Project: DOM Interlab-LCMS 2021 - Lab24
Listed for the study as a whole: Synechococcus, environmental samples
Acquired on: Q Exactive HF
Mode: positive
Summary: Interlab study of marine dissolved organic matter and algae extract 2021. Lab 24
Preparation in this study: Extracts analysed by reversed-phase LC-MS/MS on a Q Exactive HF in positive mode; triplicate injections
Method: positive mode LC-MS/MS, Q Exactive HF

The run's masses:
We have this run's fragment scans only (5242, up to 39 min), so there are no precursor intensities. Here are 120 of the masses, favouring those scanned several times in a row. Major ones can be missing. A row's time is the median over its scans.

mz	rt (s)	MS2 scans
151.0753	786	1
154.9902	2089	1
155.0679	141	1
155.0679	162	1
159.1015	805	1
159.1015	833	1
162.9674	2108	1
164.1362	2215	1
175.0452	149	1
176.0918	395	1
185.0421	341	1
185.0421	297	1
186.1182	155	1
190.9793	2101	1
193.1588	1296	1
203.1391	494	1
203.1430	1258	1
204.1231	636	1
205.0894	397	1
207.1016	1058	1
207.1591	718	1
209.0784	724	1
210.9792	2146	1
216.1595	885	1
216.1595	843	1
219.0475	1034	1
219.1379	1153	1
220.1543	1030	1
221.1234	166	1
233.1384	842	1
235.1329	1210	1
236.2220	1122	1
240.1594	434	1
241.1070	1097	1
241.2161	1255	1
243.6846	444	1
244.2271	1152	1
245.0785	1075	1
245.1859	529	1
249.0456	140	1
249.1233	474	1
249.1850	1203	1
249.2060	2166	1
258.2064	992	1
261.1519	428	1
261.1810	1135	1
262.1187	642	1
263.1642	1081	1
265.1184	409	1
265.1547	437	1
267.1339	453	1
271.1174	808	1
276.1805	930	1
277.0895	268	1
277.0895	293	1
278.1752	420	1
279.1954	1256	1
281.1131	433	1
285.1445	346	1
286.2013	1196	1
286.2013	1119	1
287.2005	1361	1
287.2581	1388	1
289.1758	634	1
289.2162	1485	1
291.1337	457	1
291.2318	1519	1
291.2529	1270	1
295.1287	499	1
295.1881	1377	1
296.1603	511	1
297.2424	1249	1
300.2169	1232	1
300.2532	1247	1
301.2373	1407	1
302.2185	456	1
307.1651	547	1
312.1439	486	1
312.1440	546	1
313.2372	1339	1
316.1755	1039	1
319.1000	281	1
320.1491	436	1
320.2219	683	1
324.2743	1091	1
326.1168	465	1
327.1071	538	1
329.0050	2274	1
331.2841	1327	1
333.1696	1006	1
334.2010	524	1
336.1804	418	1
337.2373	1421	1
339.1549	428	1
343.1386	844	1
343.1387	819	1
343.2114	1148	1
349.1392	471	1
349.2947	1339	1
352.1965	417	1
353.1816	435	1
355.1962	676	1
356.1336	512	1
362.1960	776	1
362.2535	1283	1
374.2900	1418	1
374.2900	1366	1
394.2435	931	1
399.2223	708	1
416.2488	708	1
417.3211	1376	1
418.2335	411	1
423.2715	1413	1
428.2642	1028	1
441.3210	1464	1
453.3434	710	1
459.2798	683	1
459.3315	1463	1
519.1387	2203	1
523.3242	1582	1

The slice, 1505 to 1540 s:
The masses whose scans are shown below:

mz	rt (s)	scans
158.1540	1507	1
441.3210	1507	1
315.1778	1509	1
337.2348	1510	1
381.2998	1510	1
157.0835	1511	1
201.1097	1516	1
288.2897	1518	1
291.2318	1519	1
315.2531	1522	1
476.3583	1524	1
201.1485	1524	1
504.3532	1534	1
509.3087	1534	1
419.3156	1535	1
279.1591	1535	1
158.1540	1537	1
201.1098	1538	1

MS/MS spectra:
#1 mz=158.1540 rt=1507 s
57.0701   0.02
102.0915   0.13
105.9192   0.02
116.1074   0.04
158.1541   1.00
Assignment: Ion C9H20NO+, likely [M+H]+ of C9H19NO; structure open. Confidence 0.92.
Possible structures for C9H19NO [M+H]+ (probability): N,N-dibutylformamide, CCCCN(C=O)CCCC, p=28%; N-butyl-N-(2-methylpropyl)formamide, CCCCN(C=O)CC(C)C, p=3%; other, p=69%
Annotated peaks: 158.1541: C9H20NO+ precursor; 116.1074: C6H14NO+; 102.0915: C5H12NO+; 57.0701: C4H9+

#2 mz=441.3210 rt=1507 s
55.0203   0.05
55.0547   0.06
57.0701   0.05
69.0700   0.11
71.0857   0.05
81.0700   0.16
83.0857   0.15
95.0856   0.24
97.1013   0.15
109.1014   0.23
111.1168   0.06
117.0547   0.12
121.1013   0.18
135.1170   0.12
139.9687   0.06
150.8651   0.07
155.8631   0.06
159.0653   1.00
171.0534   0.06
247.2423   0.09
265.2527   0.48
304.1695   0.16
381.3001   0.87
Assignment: Ion C25H45O6+, likely [M+H]+ of C25H44O6; structure open. Confidence 0.95.
Annotated peaks: 381.3001: C23H41O4+; 265.2527: C18H33O+; 247.2423: C18H31+; 159.0653: C7H11O4+; 135.1170: C10H15+; 121.1013: C9H13+; 117.0547: C5H9O3+; 111.1168: C8H15+; 109.1014: C8H13+; 97.1013: C7H13+; 95.0856: C7H11+; 83.0857: C6H11+; 81.0700: C6H9+; 71.0857: C5H11+; 69.0700: C5H9+; 57.0701: C4H9+; 55.0547: C4H7+

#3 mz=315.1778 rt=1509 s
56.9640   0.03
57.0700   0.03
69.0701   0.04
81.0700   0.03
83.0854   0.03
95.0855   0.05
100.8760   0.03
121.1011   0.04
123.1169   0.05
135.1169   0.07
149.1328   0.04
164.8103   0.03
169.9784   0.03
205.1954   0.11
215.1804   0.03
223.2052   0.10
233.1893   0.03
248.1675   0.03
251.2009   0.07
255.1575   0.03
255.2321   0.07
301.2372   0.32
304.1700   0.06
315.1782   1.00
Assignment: Mass differences fit C2H4O2 to 255.1575. By mass alone: 149.1328 C11H17+, 135.1169 C10H15+, 123.1169 C9H15+, 121.1011 C9H13+, 95.0855 C7H11+, 83.0854 C6H11+, 81.0700 C6H9+, 69.0701 C5H9+, 57.0700 C4H9+.

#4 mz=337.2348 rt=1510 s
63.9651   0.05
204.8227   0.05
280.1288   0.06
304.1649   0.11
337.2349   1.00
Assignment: Best ion formula, uncertain: C18H34NaO4+. This ion alone may not settle the call.

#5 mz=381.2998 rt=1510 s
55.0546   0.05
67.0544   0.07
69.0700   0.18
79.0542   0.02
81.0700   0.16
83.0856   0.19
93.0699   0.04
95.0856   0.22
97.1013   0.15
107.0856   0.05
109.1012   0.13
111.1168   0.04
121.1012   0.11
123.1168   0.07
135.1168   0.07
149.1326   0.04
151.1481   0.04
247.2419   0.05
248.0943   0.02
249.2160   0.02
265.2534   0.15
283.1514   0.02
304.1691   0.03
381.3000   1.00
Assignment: Ion formula C23H41O4+; adduct and structure open. Confidence 1.00.
Annotated peaks: 381.3000: C23H41O4+ precursor; 265.2534: C18H33O+; 247.2419: C18H31+; 151.1481: C11H19+; 149.1326: C11H17+; 135.1168: C10H15+; 123.1168: C9H15+; 121.1012: C9H13+; 111.1168: C8H15+; 109.1012: C8H13+; 107.0856: C8H11+; 97.1013: C7H13+; 95.0856: C7H11+; 93.0699: C7H9+; 83.0856: C6H11+; 81.0700: C6H9+; 79.0542: C6H7+; 69.0700: C5H9+; 67.0544: C5H7+; 55.0546: C4H7+

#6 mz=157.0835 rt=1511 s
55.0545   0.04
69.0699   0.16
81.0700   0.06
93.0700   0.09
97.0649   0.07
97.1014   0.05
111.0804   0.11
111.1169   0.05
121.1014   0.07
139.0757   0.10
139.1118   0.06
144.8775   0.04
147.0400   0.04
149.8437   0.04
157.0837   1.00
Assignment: Ion C6H14NaO3+, likely [M+Na]+ of C6H14O3; structure open.

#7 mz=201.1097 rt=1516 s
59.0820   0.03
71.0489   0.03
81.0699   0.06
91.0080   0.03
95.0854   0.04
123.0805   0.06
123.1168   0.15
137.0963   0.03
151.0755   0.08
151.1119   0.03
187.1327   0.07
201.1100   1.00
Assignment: Best ion formula, uncertain: C8H18NaO4+. This spectrum alone may not be enough to confirm it.

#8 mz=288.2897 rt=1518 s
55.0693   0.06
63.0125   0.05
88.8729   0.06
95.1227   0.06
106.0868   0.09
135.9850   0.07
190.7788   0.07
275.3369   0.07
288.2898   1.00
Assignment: Ion formula C17H38NO2+; adduct and structure open.

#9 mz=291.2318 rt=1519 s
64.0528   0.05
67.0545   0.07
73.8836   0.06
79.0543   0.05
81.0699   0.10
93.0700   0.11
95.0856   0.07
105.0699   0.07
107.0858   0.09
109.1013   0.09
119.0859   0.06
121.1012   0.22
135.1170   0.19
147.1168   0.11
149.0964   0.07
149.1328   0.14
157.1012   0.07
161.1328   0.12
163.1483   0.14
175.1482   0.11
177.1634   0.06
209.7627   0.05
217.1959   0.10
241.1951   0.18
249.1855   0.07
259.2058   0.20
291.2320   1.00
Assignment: Ion formula C19H31O2+; adduct and structure open. Confidence 1.00.
Annotated peaks: 291.2320: C19H31O2+ precursor; 259.2058: C18H27O+; 249.1855: C16H25O2+; 241.1951: C18H25+; 217.1959: C16H25+; 177.1634: C13H21+; 175.1482: C13H19+; 163.1483: C12H19+; 161.1328: C12H17+; 157.1012: C12H13+; 149.1328: C11H17+; 149.0964: C10H13O+; 147.1168: C11H15+; 135.1170: C10H15+; 121.1012: C9H13+; 119.0859: C9H11+; 109.1013: C8H13+; 107.0858: C8H11+; 105.0699: C8H9+; 95.0856: C7H11+; 93.0700: C7H9+; 81.0699: C6H9+; 79.0543: C6H7+; 67.0545: C5H7+

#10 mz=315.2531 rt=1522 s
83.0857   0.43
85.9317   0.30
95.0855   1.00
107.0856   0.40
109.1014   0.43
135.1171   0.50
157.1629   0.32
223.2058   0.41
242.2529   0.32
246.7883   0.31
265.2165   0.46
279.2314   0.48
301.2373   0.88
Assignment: Ion C18H35O4+, likely [M+H]+ of C18H34O4; structure open. Confidence 0.85.
Annotated peaks: 301.2373: C17H33O4+; 279.2314: C18H31O2+; 265.2165: C17H29O2+; 223.2058: C15H27O+; 135.1171: C10H15+; 109.1014: C8H13+; 107.0856: C8H11+; 95.0855: C7H11+; 83.0857: C6H11+

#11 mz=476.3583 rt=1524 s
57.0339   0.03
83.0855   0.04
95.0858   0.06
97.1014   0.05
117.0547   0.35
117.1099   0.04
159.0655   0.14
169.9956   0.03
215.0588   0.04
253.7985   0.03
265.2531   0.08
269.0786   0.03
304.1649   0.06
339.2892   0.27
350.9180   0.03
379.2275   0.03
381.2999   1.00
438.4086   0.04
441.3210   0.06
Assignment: Ion C25H50NO7+, likely [M+NH4]+ of C25H46O7; structure open. Confidence 0.97.
Possible structures for C25H46O7 [M+NH4]+ (probability): CCCCCCCCCCCCCCCC(CC(=O)OC(CO)COC(C)=O)OC(C)=O, p=9%; other, p=91%
Annotated peaks: 441.3210: C25H45O6+; 381.2999: C23H41O4+; 339.2892: C21H39O3+; 265.2531: C18H33O+; 159.0655: C7H11O4+; 117.0547: C5H9O3+; 97.1014: C7H13+; 95.0858: C7H11+

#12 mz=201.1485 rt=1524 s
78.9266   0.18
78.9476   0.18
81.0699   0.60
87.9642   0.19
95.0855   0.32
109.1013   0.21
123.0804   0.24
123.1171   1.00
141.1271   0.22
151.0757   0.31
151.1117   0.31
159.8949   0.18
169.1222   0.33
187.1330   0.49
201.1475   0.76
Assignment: Ion C11H21O3+, likely [M+H]+ of C11H20O3; structure open. Confidence 0.85.
Annotated peaks: 201.1475: C11H21O3+ precursor; 187.1330: C10H19O3+; 169.1222: C10H17O2+; 151.1117: C10H15O+; 141.1271: C9H17O+; 123.1171: C9H15+; 123.0804: C8H11O+; 109.1013: C8H13+; 95.0855: C7H11+; 81.0699: C6H9+

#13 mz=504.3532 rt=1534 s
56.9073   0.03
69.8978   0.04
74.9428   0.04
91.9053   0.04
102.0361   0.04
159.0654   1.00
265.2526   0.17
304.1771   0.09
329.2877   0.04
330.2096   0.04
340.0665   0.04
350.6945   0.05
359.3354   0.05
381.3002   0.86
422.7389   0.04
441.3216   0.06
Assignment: Ion C26H50NO8+, likely [M+NH4]+ of C26H46O8; structure open. Confidence 0.90.
Annotated peaks: 441.3216: C25H45O6+; 381.3002: C23H41O4+; 265.2526: C18H33O+; 159.0654: C7H11O4+

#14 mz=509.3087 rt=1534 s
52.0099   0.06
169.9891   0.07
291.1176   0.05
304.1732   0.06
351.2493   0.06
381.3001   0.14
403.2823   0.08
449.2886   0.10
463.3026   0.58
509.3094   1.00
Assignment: Elutes with scan 13, and the two masses fit one molecule, C26H46O8, as [M+NH4]+ there and [M+Na]+ here. The ion is then C26H46NaO8+.
Annotated peaks: 509.3094: C26H46NaO8+ precursor; 463.3026: C25H44NaO6+; 449.2886: C24H42NaO6+; 403.2823: C23H40NaO4+; 381.3001: C23H41O4+

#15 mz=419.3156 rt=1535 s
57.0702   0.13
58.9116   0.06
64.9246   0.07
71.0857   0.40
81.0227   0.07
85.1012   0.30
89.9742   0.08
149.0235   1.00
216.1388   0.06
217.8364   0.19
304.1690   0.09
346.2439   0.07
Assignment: Formula candidates: C26H43O4+ 0.76. Top candidate: [M+H]+ of C26H42O4. If C26H43O4+: fragments: 149.0235 C8H5O3+, 85.1012 C6H13+, 71.0857 C5H11+, 57.0702 C4H9+. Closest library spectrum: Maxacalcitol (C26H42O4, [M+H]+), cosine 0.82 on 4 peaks; too weak to name it.

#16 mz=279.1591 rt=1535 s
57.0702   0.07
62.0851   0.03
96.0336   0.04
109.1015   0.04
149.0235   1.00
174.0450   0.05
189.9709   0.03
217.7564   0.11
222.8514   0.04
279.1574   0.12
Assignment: Ion C16H23O4+, likely [M+H]+ of C16H22O4; structure open. Confidence 0.97.
Possible structures for C16H22O4 [M+H]+ (probability): Dibutyl phthalate, CCCCOC(=O)c1ccccc1C(=O)OCCCC, p=48%; Diisobutyl phthalate, CC(C)COC(=O)c1ccccc1C(=O)OCC(C)C, p=9%; Octyl hydrogen phthalate, CCCCCCCCOC(=O)c1ccccc1C(=O)O, p=4%; other, p=39%
Annotated peaks: 279.1574: C16H23O4+ precursor; 149.0235: C8H5O3+; 57.0702: C4H9+

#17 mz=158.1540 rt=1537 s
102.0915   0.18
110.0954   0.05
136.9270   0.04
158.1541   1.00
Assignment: Ion C9H20NO+, likely [M+H]+ of C9H19NO; structure open. Confidence 0.91.
Annotated peaks: 158.1541: C9H20NO+ precursor; 102.0915: C5H12NO+

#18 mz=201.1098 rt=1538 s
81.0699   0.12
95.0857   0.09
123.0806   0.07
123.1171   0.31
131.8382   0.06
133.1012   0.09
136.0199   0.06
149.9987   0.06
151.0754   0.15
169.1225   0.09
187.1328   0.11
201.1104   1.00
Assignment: Best ion formula, uncertain: C8H18NaO4+. This spectrum alone may not be enough to confirm it.

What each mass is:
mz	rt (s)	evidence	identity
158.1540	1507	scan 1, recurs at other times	probably C9H19NO [M+H]+ (perhaps background, or a peak's tail)
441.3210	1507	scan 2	probably C25H44O6 [M+H]+
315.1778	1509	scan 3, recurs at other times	unknown (perhaps background, or a peak's tail)
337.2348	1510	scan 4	tentatively C18H34NaO4+
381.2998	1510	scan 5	C23H41O4+
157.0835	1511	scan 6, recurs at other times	probably C6H14O3 [M+Na]+ (perhaps background, or a peak's tail)
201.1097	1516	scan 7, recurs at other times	tentatively C8H18NaO4+ (perhaps background, or a peak's tail)
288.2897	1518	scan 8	probably C17H38NO2+
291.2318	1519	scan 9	C19H31O2+
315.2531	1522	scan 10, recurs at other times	probably C18H34O4 [M+H]+ (perhaps background, or a peak's tail)
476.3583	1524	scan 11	probably C25H46O7 [M+NH4]+
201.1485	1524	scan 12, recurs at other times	probably C11H20O3 [M+H]+ (perhaps background, or a peak's tail)
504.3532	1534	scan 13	probably C26H46O8 [M+NH4]+
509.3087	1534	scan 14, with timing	probably [M+Na]+ of the molecule that gives 504.3532 (C26H46O8)
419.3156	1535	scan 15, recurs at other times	unknown (perhaps background, or a peak's tail)
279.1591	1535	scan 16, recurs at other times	probably C16H22O4 [M+H]+ (perhaps background, or a peak's tail)
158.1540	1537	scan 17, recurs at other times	probably C9H19NO [M+H]+ (perhaps background, or a peak's tail)
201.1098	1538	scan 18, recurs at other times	tentatively C8H18NaO4+ (perhaps background, or a peak's tail)

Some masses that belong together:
- At 1534 s, 2 masses probably come from one molecule, C26H46O8: 504.3532 [M+NH4]+ and 509.3087 [M+Na]+.